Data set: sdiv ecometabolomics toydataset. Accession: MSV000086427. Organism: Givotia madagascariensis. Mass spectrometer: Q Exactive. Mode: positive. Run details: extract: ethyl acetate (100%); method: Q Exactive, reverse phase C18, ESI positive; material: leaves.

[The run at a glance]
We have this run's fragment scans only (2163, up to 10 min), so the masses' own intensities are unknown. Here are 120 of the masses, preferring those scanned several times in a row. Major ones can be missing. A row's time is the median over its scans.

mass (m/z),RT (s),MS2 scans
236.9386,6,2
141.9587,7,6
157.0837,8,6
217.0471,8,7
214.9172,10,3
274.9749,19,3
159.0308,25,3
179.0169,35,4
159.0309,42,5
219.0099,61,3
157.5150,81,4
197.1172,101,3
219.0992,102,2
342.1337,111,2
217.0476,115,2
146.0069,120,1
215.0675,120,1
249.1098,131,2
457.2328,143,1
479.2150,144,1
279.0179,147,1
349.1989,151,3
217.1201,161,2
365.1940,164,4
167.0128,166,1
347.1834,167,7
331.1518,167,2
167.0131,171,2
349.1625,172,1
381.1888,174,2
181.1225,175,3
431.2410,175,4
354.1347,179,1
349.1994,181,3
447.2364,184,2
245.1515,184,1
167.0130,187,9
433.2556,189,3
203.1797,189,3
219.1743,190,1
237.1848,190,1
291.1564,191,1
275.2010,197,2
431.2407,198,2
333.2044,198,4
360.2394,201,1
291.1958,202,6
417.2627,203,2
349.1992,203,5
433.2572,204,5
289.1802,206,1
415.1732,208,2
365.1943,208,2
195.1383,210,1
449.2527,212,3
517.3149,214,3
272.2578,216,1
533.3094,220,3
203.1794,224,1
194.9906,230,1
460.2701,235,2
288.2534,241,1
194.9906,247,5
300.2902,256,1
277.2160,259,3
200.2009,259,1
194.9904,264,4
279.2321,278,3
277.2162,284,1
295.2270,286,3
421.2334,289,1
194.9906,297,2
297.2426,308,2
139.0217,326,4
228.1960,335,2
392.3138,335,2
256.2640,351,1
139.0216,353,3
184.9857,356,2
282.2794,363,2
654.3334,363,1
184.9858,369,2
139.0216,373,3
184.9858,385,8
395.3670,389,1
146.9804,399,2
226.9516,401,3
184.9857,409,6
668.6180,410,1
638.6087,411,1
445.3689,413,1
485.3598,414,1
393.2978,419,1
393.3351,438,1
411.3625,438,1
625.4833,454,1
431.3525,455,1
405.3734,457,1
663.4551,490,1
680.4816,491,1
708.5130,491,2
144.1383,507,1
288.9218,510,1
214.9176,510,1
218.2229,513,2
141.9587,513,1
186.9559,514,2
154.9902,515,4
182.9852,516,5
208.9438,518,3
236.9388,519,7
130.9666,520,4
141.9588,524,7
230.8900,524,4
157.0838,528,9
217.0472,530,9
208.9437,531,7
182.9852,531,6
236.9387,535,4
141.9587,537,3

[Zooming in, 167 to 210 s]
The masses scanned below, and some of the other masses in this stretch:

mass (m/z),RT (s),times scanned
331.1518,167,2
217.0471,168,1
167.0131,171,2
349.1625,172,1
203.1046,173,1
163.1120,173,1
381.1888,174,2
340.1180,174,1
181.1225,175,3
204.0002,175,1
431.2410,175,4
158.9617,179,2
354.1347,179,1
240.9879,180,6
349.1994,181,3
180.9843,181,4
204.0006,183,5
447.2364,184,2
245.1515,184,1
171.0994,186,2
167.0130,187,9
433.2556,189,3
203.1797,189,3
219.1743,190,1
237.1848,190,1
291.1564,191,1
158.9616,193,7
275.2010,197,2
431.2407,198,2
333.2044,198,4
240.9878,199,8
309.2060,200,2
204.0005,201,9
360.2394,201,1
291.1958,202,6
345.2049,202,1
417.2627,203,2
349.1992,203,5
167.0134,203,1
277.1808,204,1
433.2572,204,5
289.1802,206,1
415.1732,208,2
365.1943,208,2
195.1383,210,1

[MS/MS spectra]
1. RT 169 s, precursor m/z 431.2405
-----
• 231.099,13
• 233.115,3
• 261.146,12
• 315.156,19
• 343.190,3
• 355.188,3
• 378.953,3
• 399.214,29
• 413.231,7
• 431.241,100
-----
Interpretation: Ion formula probably C23H36NaO6+.
Assigned peaks:
233.115 C12H18NaO3+
261.146 C14H22NaO3+
315.156 C17H24NaO4+
343.190 C19H28NaO4+ loss of C4H8O2
355.188 C20H28NaO4+ loss of C3H8O2
399.214 C22H32NaO5+ loss of CH4O
413.231 C23H34NaO5+ loss of H2O
431.241 C23H36NaO6+ (precursor)

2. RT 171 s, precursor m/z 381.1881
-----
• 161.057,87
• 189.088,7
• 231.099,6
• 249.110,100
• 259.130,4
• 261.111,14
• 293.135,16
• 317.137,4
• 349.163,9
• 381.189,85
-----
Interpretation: Likely formula C18H30O7 ([M+Na]+, ion C18H30NaO7+). This scan alone may not settle the call.
Assigned peaks:
161.057 C8H10NaO2+
231.099 C12H16NaO3+
249.110 C12H18NaO4+
259.130 C14H20NaO3+
261.111 C13H18NaO4+
349.163 C17H26NaO6+ loss of CH4O
381.189 C18H30NaO7+ (precursor)

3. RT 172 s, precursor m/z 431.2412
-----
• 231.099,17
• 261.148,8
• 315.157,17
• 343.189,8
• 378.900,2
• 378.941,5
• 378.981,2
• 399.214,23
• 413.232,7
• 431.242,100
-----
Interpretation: Ion formula probably C23H36NaO6+.
Assigned peaks:
231.099 C12H16NaO3+
261.148 C14H22NaO3+
315.157 C17H24NaO4+
343.189 C19H28NaO4+ loss of C4H8O2
399.214 C22H32NaO5+ loss of CH4O
413.232 C23H34NaO5+ loss of H2O
431.242 C23H36NaO6+ (precursor)

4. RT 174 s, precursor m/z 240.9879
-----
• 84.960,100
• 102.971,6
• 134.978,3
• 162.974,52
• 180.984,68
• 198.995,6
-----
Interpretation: Likely inorganic or metal-containing ion.

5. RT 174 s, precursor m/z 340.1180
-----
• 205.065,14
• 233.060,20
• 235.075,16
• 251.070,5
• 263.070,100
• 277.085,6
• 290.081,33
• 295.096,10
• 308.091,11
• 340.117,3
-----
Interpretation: Likely formula C19H17NO5 ([M+H]+, ion C19H18NO5+).
Assigned peaks:
205.065 C15H9O+
233.060 C16H9O2+
235.075 C16H11O2+
251.070 C16H11O3+ loss of C3H7NO2
263.070 C17H11O3+ loss of C2H7NO2
290.081 C18H12NO3+
295.096 C18H15O4+ loss of CH3NO
308.091 C18H14NO4+ loss of CH4O
340.117 C19H18NO5+ (precursor)

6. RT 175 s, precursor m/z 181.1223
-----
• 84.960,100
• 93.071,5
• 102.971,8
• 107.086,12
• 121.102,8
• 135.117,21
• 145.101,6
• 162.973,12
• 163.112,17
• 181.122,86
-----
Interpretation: The ion is C11H17O2+.

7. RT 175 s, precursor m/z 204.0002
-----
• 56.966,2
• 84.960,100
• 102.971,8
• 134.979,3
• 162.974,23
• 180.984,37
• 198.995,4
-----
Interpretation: Likely inorganic or metal-containing ion.

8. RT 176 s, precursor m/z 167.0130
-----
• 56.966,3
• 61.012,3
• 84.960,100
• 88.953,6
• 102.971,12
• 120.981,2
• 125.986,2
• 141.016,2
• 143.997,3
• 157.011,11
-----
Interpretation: Reads as calcium adduct ion (CaC5H7N2O2+).

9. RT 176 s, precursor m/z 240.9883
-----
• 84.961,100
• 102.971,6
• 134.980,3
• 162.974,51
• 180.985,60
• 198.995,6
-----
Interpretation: Likely inorganic or metal-containing ion.

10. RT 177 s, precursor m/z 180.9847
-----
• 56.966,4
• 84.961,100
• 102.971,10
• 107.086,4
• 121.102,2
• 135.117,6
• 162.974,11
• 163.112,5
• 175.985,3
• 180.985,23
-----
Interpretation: Likely inorganic or metal-containing ion.

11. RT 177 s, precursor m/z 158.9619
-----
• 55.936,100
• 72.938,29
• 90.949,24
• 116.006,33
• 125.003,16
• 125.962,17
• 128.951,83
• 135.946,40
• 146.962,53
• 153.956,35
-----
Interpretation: Likely salt cluster ion. This scan alone may not settle the call.

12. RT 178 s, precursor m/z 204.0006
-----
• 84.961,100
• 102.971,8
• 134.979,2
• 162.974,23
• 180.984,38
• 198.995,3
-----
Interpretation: Likely inorganic or metal-containing ion.

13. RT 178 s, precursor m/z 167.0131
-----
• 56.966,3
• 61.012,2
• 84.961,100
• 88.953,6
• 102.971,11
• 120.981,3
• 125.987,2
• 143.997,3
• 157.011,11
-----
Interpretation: Likely inorganic or metal-containing ion.

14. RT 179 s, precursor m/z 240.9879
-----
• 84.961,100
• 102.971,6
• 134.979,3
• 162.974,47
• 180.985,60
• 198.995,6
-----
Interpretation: Likely inorganic or metal-containing ion.

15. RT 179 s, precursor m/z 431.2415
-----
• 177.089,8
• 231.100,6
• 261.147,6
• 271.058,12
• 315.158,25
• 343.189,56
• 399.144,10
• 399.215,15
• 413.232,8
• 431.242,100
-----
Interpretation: Ion formula probably C23H36NaO6+.
Assigned peaks:
177.089 C9H14NaO2+
231.100 C12H16NaO3+
261.147 C14H22NaO3+
315.158 C17H24NaO4+
343.189 C19H28NaO4+ loss of C4H8O2
399.215 C22H32NaO5+ loss of CH4O
413.232 C23H34NaO5+ loss of H2O
431.242 C23H36NaO6+ (precursor)

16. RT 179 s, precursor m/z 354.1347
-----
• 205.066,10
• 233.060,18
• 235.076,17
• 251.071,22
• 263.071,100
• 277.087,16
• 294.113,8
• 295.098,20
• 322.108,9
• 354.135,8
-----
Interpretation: The ion is C20H20NO5+. Class: Aporphines.
Assigned peaks:
205.066 C15H9O+
233.060 C16H9O2+
235.076 C16H11O2+
251.071 C16H11O3+
263.071 C17H11O3+ loss of C3H9NO2
277.087 C18H13O3+ loss of C2H7NO2
294.113 C18H16NO3+ loss of C2H4O2
295.098 C18H15O4+ loss of C2H5NO
322.108 C19H16NO4+ loss of CH4O
354.135 C20H20NO5+ (precursor)

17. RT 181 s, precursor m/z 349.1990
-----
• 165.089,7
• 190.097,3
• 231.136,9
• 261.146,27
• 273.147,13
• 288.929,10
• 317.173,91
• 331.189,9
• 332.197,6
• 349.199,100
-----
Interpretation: Likely formula C18H30O5 ([M+Na]+, ion C18H30NaO5+).
Assigned peaks:
165.089 C8H14NaO2+
231.136 C13H20NaO2+
261.146 C14H22NaO3+ loss of C4H8O2
273.147 C15H22NaO3+ loss of C3H8O2
317.173 C17H26NaO4+ loss of CH4O
331.189 C18H28NaO4+ loss of H2O
349.199 C18H30NaO5+ (precursor)

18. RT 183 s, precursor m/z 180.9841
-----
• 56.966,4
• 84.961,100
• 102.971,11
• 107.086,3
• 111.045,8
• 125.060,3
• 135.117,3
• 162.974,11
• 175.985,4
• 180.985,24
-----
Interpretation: Likely inorganic or metal-containing ion.

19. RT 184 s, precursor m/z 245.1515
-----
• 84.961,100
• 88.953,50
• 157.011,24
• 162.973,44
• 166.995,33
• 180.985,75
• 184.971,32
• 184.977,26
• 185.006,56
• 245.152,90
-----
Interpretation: Ion formula probably C14H22NaO2+. Another ion of the same compound would help confirm this. Some main peaks are unassigned, so the spectrum may be mixed.

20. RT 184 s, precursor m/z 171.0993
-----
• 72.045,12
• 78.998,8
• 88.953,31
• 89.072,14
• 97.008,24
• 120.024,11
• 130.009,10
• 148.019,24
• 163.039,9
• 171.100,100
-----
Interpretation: Not annotated.

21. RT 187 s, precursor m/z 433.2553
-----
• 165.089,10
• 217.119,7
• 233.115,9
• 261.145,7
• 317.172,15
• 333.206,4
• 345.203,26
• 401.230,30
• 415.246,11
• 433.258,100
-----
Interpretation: Ion formula probably C23H38NaO6+.
Assigned peaks:
165.089 C8H14NaO2+
233.115 C12H18NaO3+
317.172 C17H26NaO4+
333.206 C18H30NaO4+
345.203 C19H30NaO4+ loss of C4H8O2
401.230 C22H34NaO5+ loss of CH4O
415.246 C23H36NaO5+ loss of H2O
433.258 C23H38NaO6+ (precursor)

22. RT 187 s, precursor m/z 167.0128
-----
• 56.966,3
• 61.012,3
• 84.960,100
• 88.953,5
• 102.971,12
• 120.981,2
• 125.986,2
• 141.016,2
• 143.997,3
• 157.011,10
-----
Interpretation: Reads as calcium adduct ion (CaC5H7N2O2+).

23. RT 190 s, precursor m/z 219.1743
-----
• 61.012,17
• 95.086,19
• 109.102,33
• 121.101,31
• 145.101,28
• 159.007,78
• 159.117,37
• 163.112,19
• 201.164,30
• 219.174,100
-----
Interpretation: Mass differences fit H2O to 201.164, C4H8 to 163.112.

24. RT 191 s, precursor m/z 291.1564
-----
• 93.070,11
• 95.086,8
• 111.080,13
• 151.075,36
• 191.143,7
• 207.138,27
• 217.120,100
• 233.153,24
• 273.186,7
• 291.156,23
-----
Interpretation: Likely formula C15H24O4 ([M+Na]+, ion C15H24NaO4+).
Assigned peaks:
93.070 C7H9+
95.086 C7H11+
111.080 C7H11O+
151.075 C9H11O2+
191.143 C11H20NaO+
217.120 C12H18NaO2+ loss of C3H6O2
233.153 C13H22NaO2+ loss of C2H2O2
291.156 C15H24NaO4+ (precursor)

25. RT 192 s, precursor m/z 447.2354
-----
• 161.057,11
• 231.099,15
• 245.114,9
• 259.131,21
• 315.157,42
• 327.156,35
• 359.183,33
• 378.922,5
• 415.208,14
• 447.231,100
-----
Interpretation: Ranked ion formulas (unconfirmed): C20H35N2O9+ 0.11.

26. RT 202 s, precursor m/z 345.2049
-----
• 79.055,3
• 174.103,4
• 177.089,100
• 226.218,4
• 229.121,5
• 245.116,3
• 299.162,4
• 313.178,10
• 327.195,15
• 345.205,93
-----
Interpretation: Mass differences fit H2O to 327.195.

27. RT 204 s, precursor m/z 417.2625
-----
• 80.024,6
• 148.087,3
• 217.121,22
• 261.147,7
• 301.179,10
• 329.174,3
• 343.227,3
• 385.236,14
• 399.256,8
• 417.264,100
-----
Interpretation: Likely formula C23H38O5 ([M+Na]+, ion C23H38NaO5+).
Chance of each structure for C23H38O5 [M+Na]+:
Gemeprost, CCCCC(C)(C)C(O)C=CC1C(O)CC(=O)C1CCCCC=CC(=O)OC (0.23)
CCC=C(C)C=C(C)C(O)C(C)C12OC3C(C)C(CC)(OC(O)(C3C)C1C)O2 (0.10)
not listed (0.67)
Assigned peaks:
217.121 C12H18NaO2+
261.147 C14H22NaO3+
301.179 C17H26NaO3+
329.174 C18H26NaO4+ loss of C5H12O
385.236 C22H34NaO4+ loss of CH4O
417.264 C23H38NaO5+ (precursor)

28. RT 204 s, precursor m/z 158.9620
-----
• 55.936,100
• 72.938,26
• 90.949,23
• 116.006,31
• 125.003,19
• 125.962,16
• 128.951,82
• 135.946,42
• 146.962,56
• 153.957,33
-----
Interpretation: Likely salt cluster ion.

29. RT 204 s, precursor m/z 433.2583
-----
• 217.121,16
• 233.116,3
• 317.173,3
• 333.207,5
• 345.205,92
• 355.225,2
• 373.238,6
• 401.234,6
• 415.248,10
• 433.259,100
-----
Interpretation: Ion formula probably C23H38NaO6+.
Assigned peaks:
217.121 C12H18NaO2+
345.205 C19H30NaO4+ loss of C4H8O2
401.234 C22H34NaO5+ loss of CH4O
415.248 C23H36NaO5+ loss of H2O
433.259 C23H38NaO6+ (precursor)

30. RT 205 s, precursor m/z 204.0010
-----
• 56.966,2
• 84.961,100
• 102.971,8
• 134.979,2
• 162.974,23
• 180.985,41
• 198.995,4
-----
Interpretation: Likely inorganic or metal-containing ion.

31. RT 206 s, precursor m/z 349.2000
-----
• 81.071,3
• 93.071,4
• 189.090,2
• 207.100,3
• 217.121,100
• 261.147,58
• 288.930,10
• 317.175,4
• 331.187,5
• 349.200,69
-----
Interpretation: Likely formula C18H30O5 ([M+Na]+, ion C18H30NaO5+). This scan alone may not settle the call.
Assigned peaks:
217.121 C12H18NaO2+
261.147 C14H22NaO3+ loss of C4H8O2
349.200 C18H30NaO5+ (precursor)

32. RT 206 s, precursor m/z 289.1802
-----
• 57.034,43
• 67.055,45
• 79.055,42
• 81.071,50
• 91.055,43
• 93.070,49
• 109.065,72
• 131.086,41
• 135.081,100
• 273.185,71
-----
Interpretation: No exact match. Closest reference: FA 18:4;O ([M+H-H2O]+ 275.2006), shifted by +13.9793 (+O -H2). (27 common, 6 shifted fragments) That gives C18H25O3+. The scaffold is a hypothesis.
Assigned peaks:
57.034 C3H5O+
67.055 C5H7+
79.055 C6H7+
81.071 C6H9+
91.055 C7H7+
93.070 C7H9+
109.065 C7H9O+
131.086 C10H11+
135.081 C9H11O+

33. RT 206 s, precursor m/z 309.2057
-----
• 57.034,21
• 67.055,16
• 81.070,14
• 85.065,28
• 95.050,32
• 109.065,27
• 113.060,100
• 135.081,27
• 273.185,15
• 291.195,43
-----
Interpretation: The ion is C18H29O4+.
Assigned peaks:
57.034 C3H5O+
67.055 C5H7+
81.070 C6H9+
85.065 C5H9O+
95.050 C6H7O+
109.065 C7H9O+
113.060 C6H9O2+
135.081 C9H11O+
273.185 C18H25O2+ loss of 2 H2O
291.195 C18H27O3+ loss of H2O

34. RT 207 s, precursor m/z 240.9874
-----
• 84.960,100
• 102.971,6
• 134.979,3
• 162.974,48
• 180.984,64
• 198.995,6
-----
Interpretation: Likely inorganic or metal-containing ion.

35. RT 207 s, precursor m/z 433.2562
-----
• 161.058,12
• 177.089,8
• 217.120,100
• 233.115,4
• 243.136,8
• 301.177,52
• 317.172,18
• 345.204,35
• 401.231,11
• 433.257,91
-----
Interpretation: Likely formula C23H38O6 ([M+Na]+, ion C23H38NaO6+).
Assigned peaks:
161.058 C8H10NaO2+
177.089 C9H14NaO2+
217.120 C12H18NaO2+
233.115 C12H18NaO3+
243.136 C14H20NaO2+
301.177 C17H26NaO3+
317.172 C17H26NaO4+
345.204 C19H30NaO4+ loss of C4H8O2
401.231 C22H34NaO5+ loss of CH4O
433.257 C23H38NaO6+ (precursor)

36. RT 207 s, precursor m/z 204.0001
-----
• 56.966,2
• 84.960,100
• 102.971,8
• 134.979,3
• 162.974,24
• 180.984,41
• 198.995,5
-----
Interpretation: Likely inorganic or metal-containing ion.

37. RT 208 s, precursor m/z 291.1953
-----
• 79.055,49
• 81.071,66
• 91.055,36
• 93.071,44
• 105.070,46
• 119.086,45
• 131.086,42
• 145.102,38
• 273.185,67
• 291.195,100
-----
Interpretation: The ion is C18H27O3+.
Assigned peaks:
79.055 C6H7+
81.071 C6H9+
91.055 C7H7+
93.071 C7H9+
105.070 C8H9+
119.086 C9H11+
131.086 C10H11+
145.102 C11H13+
273.185 C18H25O2+ loss of H2O
291.195 C18H27O3+ (precursor)

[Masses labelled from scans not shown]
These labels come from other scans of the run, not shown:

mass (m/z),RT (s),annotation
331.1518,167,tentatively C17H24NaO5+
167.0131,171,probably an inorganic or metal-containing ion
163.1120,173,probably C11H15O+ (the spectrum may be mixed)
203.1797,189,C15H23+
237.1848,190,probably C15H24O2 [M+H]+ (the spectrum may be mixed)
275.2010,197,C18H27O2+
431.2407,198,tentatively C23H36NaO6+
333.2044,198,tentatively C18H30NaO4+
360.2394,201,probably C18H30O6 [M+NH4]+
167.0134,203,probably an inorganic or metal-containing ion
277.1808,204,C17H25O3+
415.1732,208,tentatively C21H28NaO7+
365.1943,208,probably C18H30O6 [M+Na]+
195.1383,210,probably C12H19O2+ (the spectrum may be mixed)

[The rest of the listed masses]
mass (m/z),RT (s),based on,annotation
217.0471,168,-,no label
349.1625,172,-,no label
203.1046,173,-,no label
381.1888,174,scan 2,probably C18H30O7 [M+Na]+
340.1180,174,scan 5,probably C19H17NO5 [M+H]+
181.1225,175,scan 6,probably C11H17O2+
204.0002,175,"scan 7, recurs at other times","probably an inorganic or metal-containing ion (perhaps background, or a peak's tail)"
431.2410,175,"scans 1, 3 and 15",tentatively C23H36NaO6+
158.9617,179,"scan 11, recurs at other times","probably a salt cluster ion (perhaps background, or a peak's tail)"
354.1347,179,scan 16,C20H20NO5+
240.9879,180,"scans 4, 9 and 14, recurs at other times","probably an inorganic or metal-containing ion (perhaps background, or a peak's tail)"
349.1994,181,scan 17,probably C18H30O5 [M+Na]+
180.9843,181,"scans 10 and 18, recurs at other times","probably an inorganic or metal-containing ion (perhaps background, or a peak's tail)"
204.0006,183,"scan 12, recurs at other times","probably an inorganic or metal-containing ion (perhaps background, or a peak's tail)"
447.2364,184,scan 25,no label
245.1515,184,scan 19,tentatively C14H22NaO2+ (the spectrum may be mixed)
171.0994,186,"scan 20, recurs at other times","no label (perhaps background, or a peak's tail)"
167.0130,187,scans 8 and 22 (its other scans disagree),probably a calcium adduct ion
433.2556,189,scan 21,tentatively C23H38NaO6+
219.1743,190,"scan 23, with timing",probably [M+H-H2O]+ of the molecule that gives 237.1848 (C15H24O2)
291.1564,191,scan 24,probably C15H24O4 [M+Na]+
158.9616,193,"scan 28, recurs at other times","probably a salt cluster ion (perhaps background, or a peak's tail)"
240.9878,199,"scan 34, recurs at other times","probably an inorganic or metal-containing ion (perhaps background, or a peak's tail)"
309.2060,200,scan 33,C18H29O4+
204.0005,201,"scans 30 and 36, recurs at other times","probably an inorganic or metal-containing ion (perhaps background, or a peak's tail)"
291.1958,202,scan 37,C18H27O3+
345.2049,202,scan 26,no label
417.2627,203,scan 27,probably C23H38O5 [M+Na]+
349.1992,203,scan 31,probably C18H30O5 [M+Na]+
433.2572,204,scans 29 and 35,probably C23H38O6 [M+Na]+
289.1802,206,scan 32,C18H25O3+

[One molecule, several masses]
- At 190 s, 2 masses probably come from one molecule, C15H24O2: 237.1848 [M+H]+ and 219.1743 [M+H-H2O]+.